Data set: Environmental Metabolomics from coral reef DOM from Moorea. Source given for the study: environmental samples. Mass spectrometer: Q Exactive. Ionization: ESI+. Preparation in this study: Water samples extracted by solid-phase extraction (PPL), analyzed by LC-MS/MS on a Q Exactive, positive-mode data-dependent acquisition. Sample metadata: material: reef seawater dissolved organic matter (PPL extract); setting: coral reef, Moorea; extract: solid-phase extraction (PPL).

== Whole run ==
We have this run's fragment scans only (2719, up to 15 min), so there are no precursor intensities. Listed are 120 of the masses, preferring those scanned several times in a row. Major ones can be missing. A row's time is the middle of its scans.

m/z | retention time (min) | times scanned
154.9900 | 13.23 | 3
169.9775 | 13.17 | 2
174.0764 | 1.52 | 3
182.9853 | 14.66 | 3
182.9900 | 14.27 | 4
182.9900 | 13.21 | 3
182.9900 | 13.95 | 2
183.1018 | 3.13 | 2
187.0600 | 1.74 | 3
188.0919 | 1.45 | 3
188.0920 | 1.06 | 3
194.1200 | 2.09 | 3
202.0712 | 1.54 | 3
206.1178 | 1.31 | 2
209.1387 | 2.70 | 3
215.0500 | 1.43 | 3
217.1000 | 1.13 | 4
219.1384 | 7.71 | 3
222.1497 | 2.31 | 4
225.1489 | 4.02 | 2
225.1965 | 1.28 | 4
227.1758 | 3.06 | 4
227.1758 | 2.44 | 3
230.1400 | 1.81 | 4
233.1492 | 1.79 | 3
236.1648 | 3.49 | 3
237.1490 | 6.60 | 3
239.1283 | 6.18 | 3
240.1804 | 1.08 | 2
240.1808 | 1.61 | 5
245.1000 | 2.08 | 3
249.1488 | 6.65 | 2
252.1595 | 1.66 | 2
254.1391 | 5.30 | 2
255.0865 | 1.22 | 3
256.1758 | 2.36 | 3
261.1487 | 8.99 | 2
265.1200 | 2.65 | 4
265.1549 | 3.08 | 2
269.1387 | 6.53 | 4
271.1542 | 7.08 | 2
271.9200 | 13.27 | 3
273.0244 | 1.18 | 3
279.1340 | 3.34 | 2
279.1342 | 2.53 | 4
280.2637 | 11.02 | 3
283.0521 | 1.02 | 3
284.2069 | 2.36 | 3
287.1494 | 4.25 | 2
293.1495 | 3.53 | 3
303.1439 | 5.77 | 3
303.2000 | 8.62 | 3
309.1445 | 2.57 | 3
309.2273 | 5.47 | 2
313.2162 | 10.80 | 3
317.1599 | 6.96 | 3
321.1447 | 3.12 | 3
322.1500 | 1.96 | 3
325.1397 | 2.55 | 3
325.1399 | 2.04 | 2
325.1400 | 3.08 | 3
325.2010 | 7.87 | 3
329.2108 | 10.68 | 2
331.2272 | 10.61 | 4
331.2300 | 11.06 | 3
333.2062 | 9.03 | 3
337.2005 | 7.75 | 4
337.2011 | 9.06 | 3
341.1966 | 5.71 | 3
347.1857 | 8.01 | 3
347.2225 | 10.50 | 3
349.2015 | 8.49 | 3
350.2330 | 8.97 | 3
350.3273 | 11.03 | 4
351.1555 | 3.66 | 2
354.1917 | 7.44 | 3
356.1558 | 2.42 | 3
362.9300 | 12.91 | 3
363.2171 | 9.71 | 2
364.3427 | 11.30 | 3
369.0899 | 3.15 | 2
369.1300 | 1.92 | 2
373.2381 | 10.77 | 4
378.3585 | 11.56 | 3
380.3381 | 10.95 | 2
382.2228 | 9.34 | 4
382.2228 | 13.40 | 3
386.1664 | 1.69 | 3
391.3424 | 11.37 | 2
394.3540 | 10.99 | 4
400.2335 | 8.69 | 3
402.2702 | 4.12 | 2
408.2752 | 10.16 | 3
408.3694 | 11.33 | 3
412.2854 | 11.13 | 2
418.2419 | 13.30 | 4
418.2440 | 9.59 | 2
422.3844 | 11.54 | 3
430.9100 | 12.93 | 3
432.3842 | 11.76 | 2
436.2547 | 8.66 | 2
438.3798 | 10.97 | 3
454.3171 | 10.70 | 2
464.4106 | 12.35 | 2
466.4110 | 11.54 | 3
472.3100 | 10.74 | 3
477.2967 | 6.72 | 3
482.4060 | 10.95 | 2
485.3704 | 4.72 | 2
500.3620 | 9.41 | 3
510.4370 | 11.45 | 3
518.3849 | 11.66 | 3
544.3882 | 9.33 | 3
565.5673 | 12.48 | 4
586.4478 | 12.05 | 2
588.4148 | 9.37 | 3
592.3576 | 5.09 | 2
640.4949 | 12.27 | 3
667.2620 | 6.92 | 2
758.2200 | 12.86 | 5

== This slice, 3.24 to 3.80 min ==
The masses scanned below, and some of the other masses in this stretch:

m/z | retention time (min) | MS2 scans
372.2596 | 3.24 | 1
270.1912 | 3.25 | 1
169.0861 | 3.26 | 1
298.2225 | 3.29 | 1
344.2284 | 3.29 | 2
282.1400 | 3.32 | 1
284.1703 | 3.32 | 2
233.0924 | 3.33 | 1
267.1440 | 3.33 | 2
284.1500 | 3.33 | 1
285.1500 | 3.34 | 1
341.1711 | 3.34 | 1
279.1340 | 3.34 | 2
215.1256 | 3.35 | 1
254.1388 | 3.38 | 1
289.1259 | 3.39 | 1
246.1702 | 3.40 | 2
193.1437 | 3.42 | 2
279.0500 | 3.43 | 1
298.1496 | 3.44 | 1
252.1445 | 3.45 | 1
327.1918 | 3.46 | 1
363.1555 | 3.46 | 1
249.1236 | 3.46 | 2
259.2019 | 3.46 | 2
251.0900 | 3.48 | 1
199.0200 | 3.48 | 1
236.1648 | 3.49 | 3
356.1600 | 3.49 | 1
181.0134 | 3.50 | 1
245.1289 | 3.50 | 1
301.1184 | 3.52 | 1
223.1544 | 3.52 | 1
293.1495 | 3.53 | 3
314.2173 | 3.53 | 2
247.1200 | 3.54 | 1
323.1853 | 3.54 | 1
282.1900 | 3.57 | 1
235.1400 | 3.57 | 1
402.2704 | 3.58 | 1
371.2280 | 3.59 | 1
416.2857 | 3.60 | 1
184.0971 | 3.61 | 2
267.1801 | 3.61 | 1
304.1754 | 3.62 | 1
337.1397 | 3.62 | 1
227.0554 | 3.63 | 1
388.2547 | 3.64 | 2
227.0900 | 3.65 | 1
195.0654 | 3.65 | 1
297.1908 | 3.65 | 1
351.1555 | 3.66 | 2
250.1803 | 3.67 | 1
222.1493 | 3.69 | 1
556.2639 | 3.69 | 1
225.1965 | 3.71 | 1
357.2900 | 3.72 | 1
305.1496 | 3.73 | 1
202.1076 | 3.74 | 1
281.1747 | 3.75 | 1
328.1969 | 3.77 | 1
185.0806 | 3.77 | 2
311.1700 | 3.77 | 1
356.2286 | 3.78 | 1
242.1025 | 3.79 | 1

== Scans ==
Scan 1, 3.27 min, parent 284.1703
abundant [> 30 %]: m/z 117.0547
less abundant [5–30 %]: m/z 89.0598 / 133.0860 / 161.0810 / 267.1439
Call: Tentatively COC(=O)COCCOCCOCCOCCO (C11H22O7, [M+NH4]+).
Peak formulas, by exact mass:
89.0598: C4H9O2+
117.0547: C5H9O3+
133.0860: C6H13O3+
267.1439: C11H23O7+ (loss of NH3)
Candidates for C11H22O7 [M+NH4]+, with the chance of each:
COC(=O)COCCOCCOCCOCCO (69%)
other (31%)

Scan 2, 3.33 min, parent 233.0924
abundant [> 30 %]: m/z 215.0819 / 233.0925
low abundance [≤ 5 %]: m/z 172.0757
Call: Ion C12H13N2O3+, likely [M+H]+ of C12H12N2O3; structure open.
Peak formulas, by exact mass:
172.0757: C11H10NO+ (loss of CH3NO2)
215.0819: C12H11N2O2+ (loss of H2O)
233.0925: C12H13N2O3+ (precursor)
Candidates for C12H12N2O3 [M+H]+, with the chance of each:
nalidixic acid, CCn1cc(C(=O)O)c(=O)c2ccc(C)nc21 (25%)
COc1ccc2nc3n(c(=O)c2c1)CCC3O (7%)
other (68%)

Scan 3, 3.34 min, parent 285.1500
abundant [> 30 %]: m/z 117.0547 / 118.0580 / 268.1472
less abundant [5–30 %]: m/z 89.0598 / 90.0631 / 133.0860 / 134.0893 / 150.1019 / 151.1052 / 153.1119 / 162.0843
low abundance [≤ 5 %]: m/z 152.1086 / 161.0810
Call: Fragments with one fitting formula: 133.0860 C6H13O3+, 117.0547 C5H9O3+, 89.0598 C4H9O2+.

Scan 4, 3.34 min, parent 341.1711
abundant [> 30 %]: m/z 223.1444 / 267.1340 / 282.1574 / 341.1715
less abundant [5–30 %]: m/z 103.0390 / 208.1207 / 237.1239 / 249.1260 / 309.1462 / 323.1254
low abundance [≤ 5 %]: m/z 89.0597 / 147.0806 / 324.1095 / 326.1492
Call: Tentative composition C16H25N2O6+. Another ion of the same compound would help confirm this.
Peak formulas, by exact mass:
89.0597: C4H9O2+
103.0390: C4H7O3+
147.0806: C10H11O+
223.1444: C12H19N2O2+
237.1239: C12H17N2O3+
267.1340: C13H19N2O4+ (loss of C3H6O2)
282.1574: C14H22N2O4+•
341.1715: C16H25N2O6+ (precursor)

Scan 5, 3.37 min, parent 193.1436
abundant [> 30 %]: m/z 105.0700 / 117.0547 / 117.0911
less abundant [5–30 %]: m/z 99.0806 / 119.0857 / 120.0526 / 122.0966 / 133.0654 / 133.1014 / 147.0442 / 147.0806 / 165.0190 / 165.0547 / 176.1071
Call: Ion C9H21O4+, likely [M+H]+ of C9H20O4; structure open.
Peak formulas, by exact mass:
99.0806: C6H11O+
105.0700: C8H9+
117.0911: C6H13O2+ (loss of C3H8O2)

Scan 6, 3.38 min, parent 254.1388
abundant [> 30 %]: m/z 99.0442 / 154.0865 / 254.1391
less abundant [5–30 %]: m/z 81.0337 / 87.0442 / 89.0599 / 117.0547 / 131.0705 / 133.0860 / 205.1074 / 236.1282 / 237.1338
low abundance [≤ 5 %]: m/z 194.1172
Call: Composition C13H20NO4+; not identified further.
Peak formulas, by exact mass:
81.0337: C5H5O+
87.0442: C4H7O2+
89.0599: C4H9O2+
99.0442: C5H7O2+
117.0547: C5H9O3+
131.0705: C6H11O3+
133.0860: C6H13O3+
154.0865: C8H12NO2+
194.1172: C11H16NO2+ (loss of C2H4O2)
236.1282: C13H18NO3+ (loss of H2O)
254.1391: C13H20NO4+ (precursor)

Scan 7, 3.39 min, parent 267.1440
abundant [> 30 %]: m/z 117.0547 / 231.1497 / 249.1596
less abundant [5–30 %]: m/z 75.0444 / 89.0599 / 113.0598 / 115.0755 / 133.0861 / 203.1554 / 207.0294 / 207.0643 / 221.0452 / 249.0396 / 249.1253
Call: Comes out with scan 1, and the two masses fit one molecule, C11H22O7, as [M+NH4]+ there and [M+H]+ here. The ion is then C11H23O7+.
Peak formulas, by exact mass:
75.0444: C3H7O2+
89.0599: C4H9O2+
113.0598: C6H9O2+
115.0755: C6H11O2+
117.0547: C5H9O3+
133.0861: C6H13O3+

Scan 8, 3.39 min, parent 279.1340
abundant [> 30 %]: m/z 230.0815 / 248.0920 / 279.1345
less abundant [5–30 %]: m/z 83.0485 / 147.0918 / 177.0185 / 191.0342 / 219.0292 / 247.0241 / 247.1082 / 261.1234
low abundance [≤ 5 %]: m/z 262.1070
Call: Composition C14H19N2O4+; not identified further.
Peak formulas, by exact mass:
83.0485: C5H7O+
147.0918: C9H11N2+
177.0185: C9H5O4+
191.0342: C10H7O4+ (loss of C4H12N2)
230.0815: C13H12NO3+
247.1082: C13H15N2O3+ (loss of CH4O)
248.0920: C13H14NO4+ (loss of CH5N)
261.1234: C14H17N2O3+ (loss of H2O)
262.1070: C14H16NO4+ (loss of NH3)
279.1345: C14H19N2O4+ (precursor)

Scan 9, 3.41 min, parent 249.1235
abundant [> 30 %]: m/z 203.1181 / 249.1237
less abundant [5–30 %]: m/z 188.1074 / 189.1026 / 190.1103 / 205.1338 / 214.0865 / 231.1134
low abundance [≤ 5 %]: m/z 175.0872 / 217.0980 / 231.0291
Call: Composition C13H17N2O3+; not identified further.
Peak formulas, by exact mass:
175.0872: C10H11N2O+ (loss of C3H6O2)
188.1074: C12H14NO+ (loss of CH3NO2)
189.1026: C11H13N2O+ (loss of C2H4O2)
190.1103: C11H14N2O+•
203.1181: C12H15N2O+ (loss of CH2O2)
205.1338: C12H17N2O+ (loss of CO2)
214.0865: C13H12NO2+ (loss of H2O + NH3)
217.0980: C12H13N2O2+ (loss of CH4O)
231.1134: C13H15N2O2+ (loss of H2O)
249.1237: C13H17N2O3+ (precursor)

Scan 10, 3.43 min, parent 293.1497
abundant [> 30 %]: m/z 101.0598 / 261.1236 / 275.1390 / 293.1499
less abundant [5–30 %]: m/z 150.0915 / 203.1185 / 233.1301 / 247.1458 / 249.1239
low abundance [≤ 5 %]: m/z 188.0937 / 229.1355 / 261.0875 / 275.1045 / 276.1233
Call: Composition C15H21N2O4+; not identified further.
Peak formulas, by exact mass:
101.0598: C5H9O2+
150.0915: C9H12NO+
203.1185: C12H15N2O+ (loss of C3H6O3)
249.1239: C13H17N2O3+ (loss of C2H4O)
261.1236: C14H17N2O3+ (loss of CH4O)
275.1390: C15H19N2O3+ (loss of H2O)
276.1233: C15H18NO4+ (loss of NH3)
293.1499: C15H21N2O4+ (precursor)

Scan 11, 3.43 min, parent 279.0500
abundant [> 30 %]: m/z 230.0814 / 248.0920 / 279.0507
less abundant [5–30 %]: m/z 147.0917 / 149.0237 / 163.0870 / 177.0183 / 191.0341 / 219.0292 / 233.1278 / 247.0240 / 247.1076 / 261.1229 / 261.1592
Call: Tentative composition C13H11O7+.

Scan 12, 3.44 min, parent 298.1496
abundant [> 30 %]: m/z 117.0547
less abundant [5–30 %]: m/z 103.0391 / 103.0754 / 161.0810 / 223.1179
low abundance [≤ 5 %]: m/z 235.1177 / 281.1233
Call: Composition C11H24NO8+; not identified further. Likely class: Carboxylic acids and derivatives.
Peak formulas, by exact mass:
103.0391: C4H7O3+
103.0754: C5H11O2+
117.0547: C5H9O3+
161.0810: C7H13O4+
223.1179: C9H19O6+ (loss of C2H5NO2)
235.1177: C10H19O6+ (loss of CH5NO2)
281.1233: C11H21O8+ (loss of NH3)

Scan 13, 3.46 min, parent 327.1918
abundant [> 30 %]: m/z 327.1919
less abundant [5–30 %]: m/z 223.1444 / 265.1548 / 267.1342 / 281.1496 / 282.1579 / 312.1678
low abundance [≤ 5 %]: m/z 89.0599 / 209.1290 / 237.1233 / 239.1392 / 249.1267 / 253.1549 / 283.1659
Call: Tentative composition C16H27N2O5+.
Peak formulas, by exact mass:
89.0599: C4H9O2+
209.1290: C11H17N2O2+
223.1444: C12H19N2O2+
237.1233: C12H17N2O3+ (loss of C4H10O2)
239.1392: C12H19N2O3+ (loss of C4H8O2)
253.1549: C13H21N2O3+ (loss of C3H6O2)
265.1548: C14H21N2O3+ (loss of C2H6O2)
267.1342: C13H19N2O4+ (loss of C3H8O)
281.1496: C14H21N2O4+ (loss of C2H6O)
282.1579: C14H22N2O4+•
283.1659: C14H23N2O4+ (loss of C2H4O)
312.1678: C15H24N2O5+•
327.1919: C16H27N2O5+ (precursor)

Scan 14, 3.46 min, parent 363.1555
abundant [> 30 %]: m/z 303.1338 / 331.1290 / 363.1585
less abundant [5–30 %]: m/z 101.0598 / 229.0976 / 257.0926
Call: Mass differences fit CH4O to 331.1290, C2H4O2 to 303.1338. Tentative formulas, best first: C18H23N2O6+ 0.87. The first would be C18H22N2O6 as [M+H]+. Assuming C18H23N2O6+: fragments: 331.1290 C17H19N2O5+, 303.1338 C16H19N2O4+, 257.0926 C14H13N2O3+, 229.0976 C13H13N2O2+, 101.0598 C5H9O2+. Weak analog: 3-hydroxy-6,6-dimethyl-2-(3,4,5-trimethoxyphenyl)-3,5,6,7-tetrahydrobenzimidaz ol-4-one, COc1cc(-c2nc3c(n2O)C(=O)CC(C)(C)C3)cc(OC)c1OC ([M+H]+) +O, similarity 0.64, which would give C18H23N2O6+.

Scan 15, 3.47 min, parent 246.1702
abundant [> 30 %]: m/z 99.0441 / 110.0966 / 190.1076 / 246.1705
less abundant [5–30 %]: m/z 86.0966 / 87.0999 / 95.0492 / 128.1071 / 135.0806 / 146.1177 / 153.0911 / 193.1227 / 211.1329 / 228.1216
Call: Composition C12H24NO4+; not identified further.
Peak formulas, by exact mass:
86.0966: C5H12N+
95.0492: C6H7O+
99.0441: C5H7O2+
110.0966: C7H12N+
128.1071: C7H14NO+
135.0806: C9H11O+
146.1177: C7H16NO2+
153.0911: C9H13O2+
190.1076: C8H16NO4+ (loss of C4H8)
193.1227: C12H17O2+ (loss of 2 H2O + NH3)
211.1329: C12H19O3+ (loss of H2O + NH3)
246.1705: C12H24NO4+ (precursor)

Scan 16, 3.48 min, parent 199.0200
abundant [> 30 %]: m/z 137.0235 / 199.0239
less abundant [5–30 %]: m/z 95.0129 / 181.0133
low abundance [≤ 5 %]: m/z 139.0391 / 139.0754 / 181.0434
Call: Not annotated.

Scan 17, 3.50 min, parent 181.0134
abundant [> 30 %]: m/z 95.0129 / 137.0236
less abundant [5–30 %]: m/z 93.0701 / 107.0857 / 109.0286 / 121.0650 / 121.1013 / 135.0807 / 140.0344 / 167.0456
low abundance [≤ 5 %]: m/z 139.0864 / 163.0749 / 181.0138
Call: Composition C8H5O5+; not identified further. Another ion of the same compound would help confirm this.
Peak formulas, by exact mass:
95.0129: C5H3O2+ (loss of C3H2O3)
109.0286: C6H5O2+ (loss of C2O3)
137.0236: C7H5O3+ (loss of CO2)
181.0138: C8H5O5+ (precursor)

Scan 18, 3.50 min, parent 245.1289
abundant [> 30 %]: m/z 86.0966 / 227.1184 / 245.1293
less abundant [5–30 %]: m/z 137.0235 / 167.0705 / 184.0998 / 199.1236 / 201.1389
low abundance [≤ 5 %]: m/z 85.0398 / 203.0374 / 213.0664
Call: Composition C14H17N2O2+; not identified further.
Peak formulas, by exact mass:
85.0398: C3H5N2O+
86.0966: C5H12N+
184.0998: C12H12N2+•
199.1236: C13H15N2+ (loss of CH2O2)
201.1389: C13H17N2+ (loss of CO2)
227.1184: C14H15N2O+ (loss of H2O)
245.1293: C14H17N2O2+ (precursor)

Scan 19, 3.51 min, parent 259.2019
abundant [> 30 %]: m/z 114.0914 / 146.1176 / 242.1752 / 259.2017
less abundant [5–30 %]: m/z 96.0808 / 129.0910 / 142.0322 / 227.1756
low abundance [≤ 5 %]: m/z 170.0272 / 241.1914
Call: Ion C13H27N2O3+, likely [M+H]+ of C13H26N2O3; structure open.
Peak formulas, by exact mass:
96.0808: C6H10N+
114.0914: C6H12NO+
129.0910: C7H13O2+
146.1176: C7H16NO2+
227.1756: C12H23N2O2+ (loss of CH4O)
241.1914: C13H25N2O2+ (loss of H2O)
242.1752: C13H24NO3+ (loss of NH3)
259.2017: C13H27N2O3+ (precursor)
Candidates for C13H26N2O3 [M+H]+, with the chance of each:
methyl 6-(6-aminohexanoylamino)hexanoate, COC(=O)CCCCCNC(=O)CCCCCN (in silico) (12%)
other (88%)

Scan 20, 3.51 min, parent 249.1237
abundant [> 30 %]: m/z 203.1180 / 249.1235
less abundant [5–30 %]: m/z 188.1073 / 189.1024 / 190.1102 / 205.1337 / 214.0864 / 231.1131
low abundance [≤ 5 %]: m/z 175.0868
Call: Ion C13H17N2O3+, likely [M+H]+ of C13H16N2O3; structure open.
Peak formulas, by exact mass:
175.0868: C10H11N2O+ (loss of C3H6O2)
188.1073: C12H14NO+ (loss of CH3NO2)
189.1024: C11H13N2O+ (loss of C2H4O2)
190.1102: C11H14N2O+•
203.1180: C12H15N2O+ (loss of CH2O2)
205.1337: C12H17N2O+ (loss of CO2)
214.0864: C13H12NO2+ (loss of H2O + NH3)
231.1131: C13H15N2O2+ (loss of H2O)
249.1235: C13H17N2O3+ (precursor)

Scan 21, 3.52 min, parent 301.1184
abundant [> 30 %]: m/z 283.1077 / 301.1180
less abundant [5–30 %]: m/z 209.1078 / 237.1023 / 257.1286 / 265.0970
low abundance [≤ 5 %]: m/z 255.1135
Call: Composition C16H17N2O4+; not identified further.
Peak formulas, by exact mass:
209.1078: C14H13N2+ (loss of C2H4O4)
237.1023: C15H13N2O+ (loss of CH2O2 + H2O)
255.1135: C15H15N2O2+ (loss of CH2O2)
257.1286: C15H17N2O2+ (loss of CO2)
265.0970: C16H13N2O2+ (loss of 2 H2O)
283.1077: C16H15N2O3+ (loss of H2O)
301.1180: C16H17N2O4+ (precursor)

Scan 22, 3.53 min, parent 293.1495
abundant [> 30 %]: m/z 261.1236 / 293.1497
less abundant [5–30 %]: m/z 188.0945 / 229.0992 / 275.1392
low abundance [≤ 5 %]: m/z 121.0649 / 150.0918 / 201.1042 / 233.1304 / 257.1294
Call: Composition C15H21N2O4+; not identified further.
Peak formulas, by exact mass:
121.0649: C8H9O+
150.0918: C9H12NO+
257.1294: C15H17N2O2+ (loss of 2 H2O)
261.1236: C14H17N2O3+ (loss of CH4O)
275.1392: C15H19N2O3+ (loss of H2O)
293.1497: C15H21N2O4+ (precursor)

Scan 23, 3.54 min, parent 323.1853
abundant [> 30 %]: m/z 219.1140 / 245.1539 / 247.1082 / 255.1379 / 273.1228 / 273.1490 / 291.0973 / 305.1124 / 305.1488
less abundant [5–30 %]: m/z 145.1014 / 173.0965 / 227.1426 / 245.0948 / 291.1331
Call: Fragments with one fitting formula: 145.1014 C11H13+.

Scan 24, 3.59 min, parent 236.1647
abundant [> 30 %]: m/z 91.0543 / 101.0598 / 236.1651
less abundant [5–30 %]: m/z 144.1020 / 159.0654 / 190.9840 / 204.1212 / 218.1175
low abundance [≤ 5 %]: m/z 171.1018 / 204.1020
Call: Composition C14H22NO2+; not identified further.
Peak formulas, by exact mass:
91.0543: C7H7+
101.0598: C5H9O2+
144.1020: C7H14NO2+ (loss of C7H8)
236.1651: C14H22NO2+ (precursor)
Candidates, with the chance of each:
benzyl-(4-methoxy-4-oxobutyl)-dimethylazanium, COC(=O)CCC[N+](C)(C)Cc1ccccc1 as [M]+ (24%)
5-(1-phenylpropan-2-ylamino)pentanoic acid, CC(Cc1ccccc1)NCCCCC(=O)O as [M+H]+ (5%)
other (71%)

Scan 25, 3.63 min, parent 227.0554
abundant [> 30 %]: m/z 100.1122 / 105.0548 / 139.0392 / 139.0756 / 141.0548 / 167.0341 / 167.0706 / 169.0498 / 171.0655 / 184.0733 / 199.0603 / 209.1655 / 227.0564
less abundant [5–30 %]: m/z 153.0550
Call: Mass differences fit CO to 199.0603, C2H4O2 to 167.0341, C2H2O3 to 153.0550, C3H2O3 to 141.0548. Fragments with one fitting formula: 171.0655 C8H11O4+, 169.0498 C8H9O4+, 153.0550 C8H9O3+, 141.0548 C7H9O3+, 139.0392 C7H7O3+, 105.0548 C4H9O3+.

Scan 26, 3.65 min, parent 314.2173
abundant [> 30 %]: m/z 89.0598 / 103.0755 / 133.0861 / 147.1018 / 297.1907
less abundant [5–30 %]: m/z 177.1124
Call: Likely hexaethylene glycol monomethyl ether, COCCOCCOCCOCCOCCOCCO (C13H28O7, [M+NH4]+).
Peak formulas, by exact mass:
89.0598: C4H9O2+
103.0755: C5H11O2+
133.0861: C6H13O3+
147.1018: C7H15O3+
297.1907: C13H29O7+ (loss of NH3)
Candidates for C13H28O7 [M+NH4]+, with the chance of each:
hexaethylene glycol monomethyl ether, COCCOCCOCCOCCOCCOCCO (80%)
other (20%)

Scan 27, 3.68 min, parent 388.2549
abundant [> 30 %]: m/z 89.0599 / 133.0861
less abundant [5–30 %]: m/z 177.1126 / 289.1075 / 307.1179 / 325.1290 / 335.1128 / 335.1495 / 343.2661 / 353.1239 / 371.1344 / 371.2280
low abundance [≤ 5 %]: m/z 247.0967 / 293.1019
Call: Likely Octaethylene glycol, OCCOCCOCCOCCOCCOCCOCCOCCO (C16H34O9, [M+NH4]+). Likely class: Organooxygen compounds.
Peak formulas, by exact mass:
89.0599: C4H9O2+
133.0861: C6H13O3+
177.1126: C8H17O4+
371.2280: C16H35O9+ (loss of NH3)
Candidates for C16H34O9 [M+NH4]+, with the chance of each:
Octaethylene glycol, OCCOCCOCCOCCOCCOCCOCCOCCO (85%)
other (15%)

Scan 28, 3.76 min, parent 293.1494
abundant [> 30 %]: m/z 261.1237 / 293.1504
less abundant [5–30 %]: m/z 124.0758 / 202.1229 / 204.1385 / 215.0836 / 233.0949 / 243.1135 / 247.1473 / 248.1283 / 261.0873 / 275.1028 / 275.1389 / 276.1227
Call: Composition C15H21N2O4+; not identified further. This scan alone may not settle the call.
Peak formulas, by exact mass:
124.0758: C7H10NO+
202.1229: C13H16NO+ (loss of C2H5NO3)
204.1385: C13H18NO+ (loss of C2H3NO3)
243.1135: C14H15N2O2+
248.1283: C14H18NO3+ (loss of CH3NO)
261.1237: C14H17N2O3+ (loss of CH4O)
275.1389: C15H19N2O3+ (loss of H2O)
276.1227: C15H18NO4+ (loss of NH3)
293.1504: C15H21N2O4+ (precursor)
Candidates for C15H20N2O4 [M+H]+, with the chance of each:
Bripiodionen, CC(C)C1OC(=C2C(=O)C(CC(N)=O)N=C2O)C=CC1C (15%)
Epiderstatin, CC1CC(C)C(O)=NC1=CC(=O)CC1CC(=O)N=C(O)C1 (11%)
CC1CC(C)C(O)=C(C(=N)CC2CC(=O)NC(=O)C2)C1=O (3%)
other (71%)

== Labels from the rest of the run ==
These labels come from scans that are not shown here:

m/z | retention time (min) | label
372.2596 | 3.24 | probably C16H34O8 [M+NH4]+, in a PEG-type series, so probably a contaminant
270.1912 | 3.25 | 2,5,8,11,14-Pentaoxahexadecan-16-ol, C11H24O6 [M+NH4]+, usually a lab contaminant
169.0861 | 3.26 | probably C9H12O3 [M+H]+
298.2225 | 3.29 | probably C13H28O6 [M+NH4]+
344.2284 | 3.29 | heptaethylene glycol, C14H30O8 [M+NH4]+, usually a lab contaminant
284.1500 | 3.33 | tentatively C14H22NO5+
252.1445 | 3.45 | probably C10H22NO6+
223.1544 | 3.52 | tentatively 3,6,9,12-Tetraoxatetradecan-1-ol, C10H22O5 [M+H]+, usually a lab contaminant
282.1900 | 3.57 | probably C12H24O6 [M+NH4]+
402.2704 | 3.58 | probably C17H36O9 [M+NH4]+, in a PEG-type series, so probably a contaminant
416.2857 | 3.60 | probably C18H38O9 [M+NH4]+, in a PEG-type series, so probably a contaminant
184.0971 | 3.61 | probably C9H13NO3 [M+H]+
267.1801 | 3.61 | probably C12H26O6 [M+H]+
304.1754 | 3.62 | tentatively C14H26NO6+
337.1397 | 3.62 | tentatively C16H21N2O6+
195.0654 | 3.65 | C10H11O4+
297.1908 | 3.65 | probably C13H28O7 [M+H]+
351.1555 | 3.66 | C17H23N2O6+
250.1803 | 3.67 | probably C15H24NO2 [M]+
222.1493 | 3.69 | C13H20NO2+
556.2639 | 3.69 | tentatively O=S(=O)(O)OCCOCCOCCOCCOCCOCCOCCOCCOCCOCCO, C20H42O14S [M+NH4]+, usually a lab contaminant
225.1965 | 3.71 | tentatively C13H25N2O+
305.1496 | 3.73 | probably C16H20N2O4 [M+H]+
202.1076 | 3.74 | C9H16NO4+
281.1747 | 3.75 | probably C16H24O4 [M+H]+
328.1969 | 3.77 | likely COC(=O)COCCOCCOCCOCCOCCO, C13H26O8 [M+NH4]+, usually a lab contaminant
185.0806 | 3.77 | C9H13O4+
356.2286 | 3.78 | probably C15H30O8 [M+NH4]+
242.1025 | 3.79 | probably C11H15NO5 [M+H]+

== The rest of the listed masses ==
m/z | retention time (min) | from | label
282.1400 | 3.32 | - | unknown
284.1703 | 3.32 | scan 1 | tentatively COC(=O)COCCOCCOCCOCCO, C11H22O7 [M+NH4]+, usually a lab contaminant
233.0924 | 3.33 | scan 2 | probably C12H12N2O3 [M+H]+
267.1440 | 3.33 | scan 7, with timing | probably [M+H]+ of the molecule that gives 284.1703 (tentatively COC(=O)COCCOCCOCCOCCO), usually a lab contaminant
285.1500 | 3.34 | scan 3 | unknown
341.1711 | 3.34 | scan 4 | tentatively C16H25N2O6+
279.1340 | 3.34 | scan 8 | C14H19N2O4+
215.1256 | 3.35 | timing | probably [M+Na]+ of the molecule that gives 193.1437 (C9H20O4)
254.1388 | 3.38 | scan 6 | C13H20NO4+
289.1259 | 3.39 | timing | probably [M+Na]+ of the molecule that gives 284.1703 (tentatively COC(=O)COCCOCCOCCOCCO), usually a lab contaminant
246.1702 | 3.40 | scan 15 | C12H24NO4+
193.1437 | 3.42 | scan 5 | probably C9H20O4 [M+H]+
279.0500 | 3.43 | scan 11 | tentatively C13H11O7+
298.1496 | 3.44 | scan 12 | C11H24NO8+
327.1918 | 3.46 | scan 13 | tentatively C16H27N2O5+
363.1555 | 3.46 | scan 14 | unknown
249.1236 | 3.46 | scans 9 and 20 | probably C13H16N2O3 [M+H]+
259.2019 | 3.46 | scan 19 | probably C13H26N2O3 [M+H]+
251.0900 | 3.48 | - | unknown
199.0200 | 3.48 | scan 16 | unknown
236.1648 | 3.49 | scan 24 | C14H22NO2+
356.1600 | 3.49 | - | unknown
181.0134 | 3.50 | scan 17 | probably C8H5O5+
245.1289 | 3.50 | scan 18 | C14H17N2O2+
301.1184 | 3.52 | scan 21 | C16H17N2O4+
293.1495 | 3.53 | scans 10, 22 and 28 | C15H21N2O4+
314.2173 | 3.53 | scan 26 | likely hexaethylene glycol monomethyl ether, C13H28O7 [M+NH4]+, usually a lab contaminant
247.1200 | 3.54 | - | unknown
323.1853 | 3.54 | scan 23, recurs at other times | unknown (perhaps background, or a peak's tail)
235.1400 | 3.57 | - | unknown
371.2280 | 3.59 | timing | probably [M+H]+ of the molecule that gives 388.2547 (likely Octaethylene glycol), usually a lab contaminant
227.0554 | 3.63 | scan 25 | unknown
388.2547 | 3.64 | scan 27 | likely Octaethylene glycol, C16H34O9 [M+NH4]+, usually a lab contaminant
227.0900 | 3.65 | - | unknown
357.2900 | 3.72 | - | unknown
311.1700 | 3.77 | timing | probably [M+H]+ of the molecule that gives 328.1969 (likely COC(=O)COCCOCCOCCOCCOCCO), usually a lab contaminant

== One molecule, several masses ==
- At 3.32 min, 3 masses probably come from one molecule, tentatively COC(=O)COCCOCCOCCOCCO (C11H22O7), usually a lab contaminant: 284.1703 [M+NH4]+, 267.1440 [M+H]+ and 289.1259 [M+Na]+.
- At 3.42 min, 2 masses probably come from one molecule, C9H20O4: 193.1437 [M+H]+ and 215.1256 [M+Na]+.
- At 3.64 min, 2 masses probably come from one molecule, likely Octaethylene glycol (C16H34O9), usually a lab contaminant: 388.2547 [M+NH4]+ and 371.2280 [M+H]+.
- At 3.77 min, 2 masses probably come from one molecule, likely COC(=O)COCCOCCOCCOCCOCCO (C13H26O8), usually a lab contaminant: 328.1969 [M+NH4]+ and 311.1700 [M+H]+.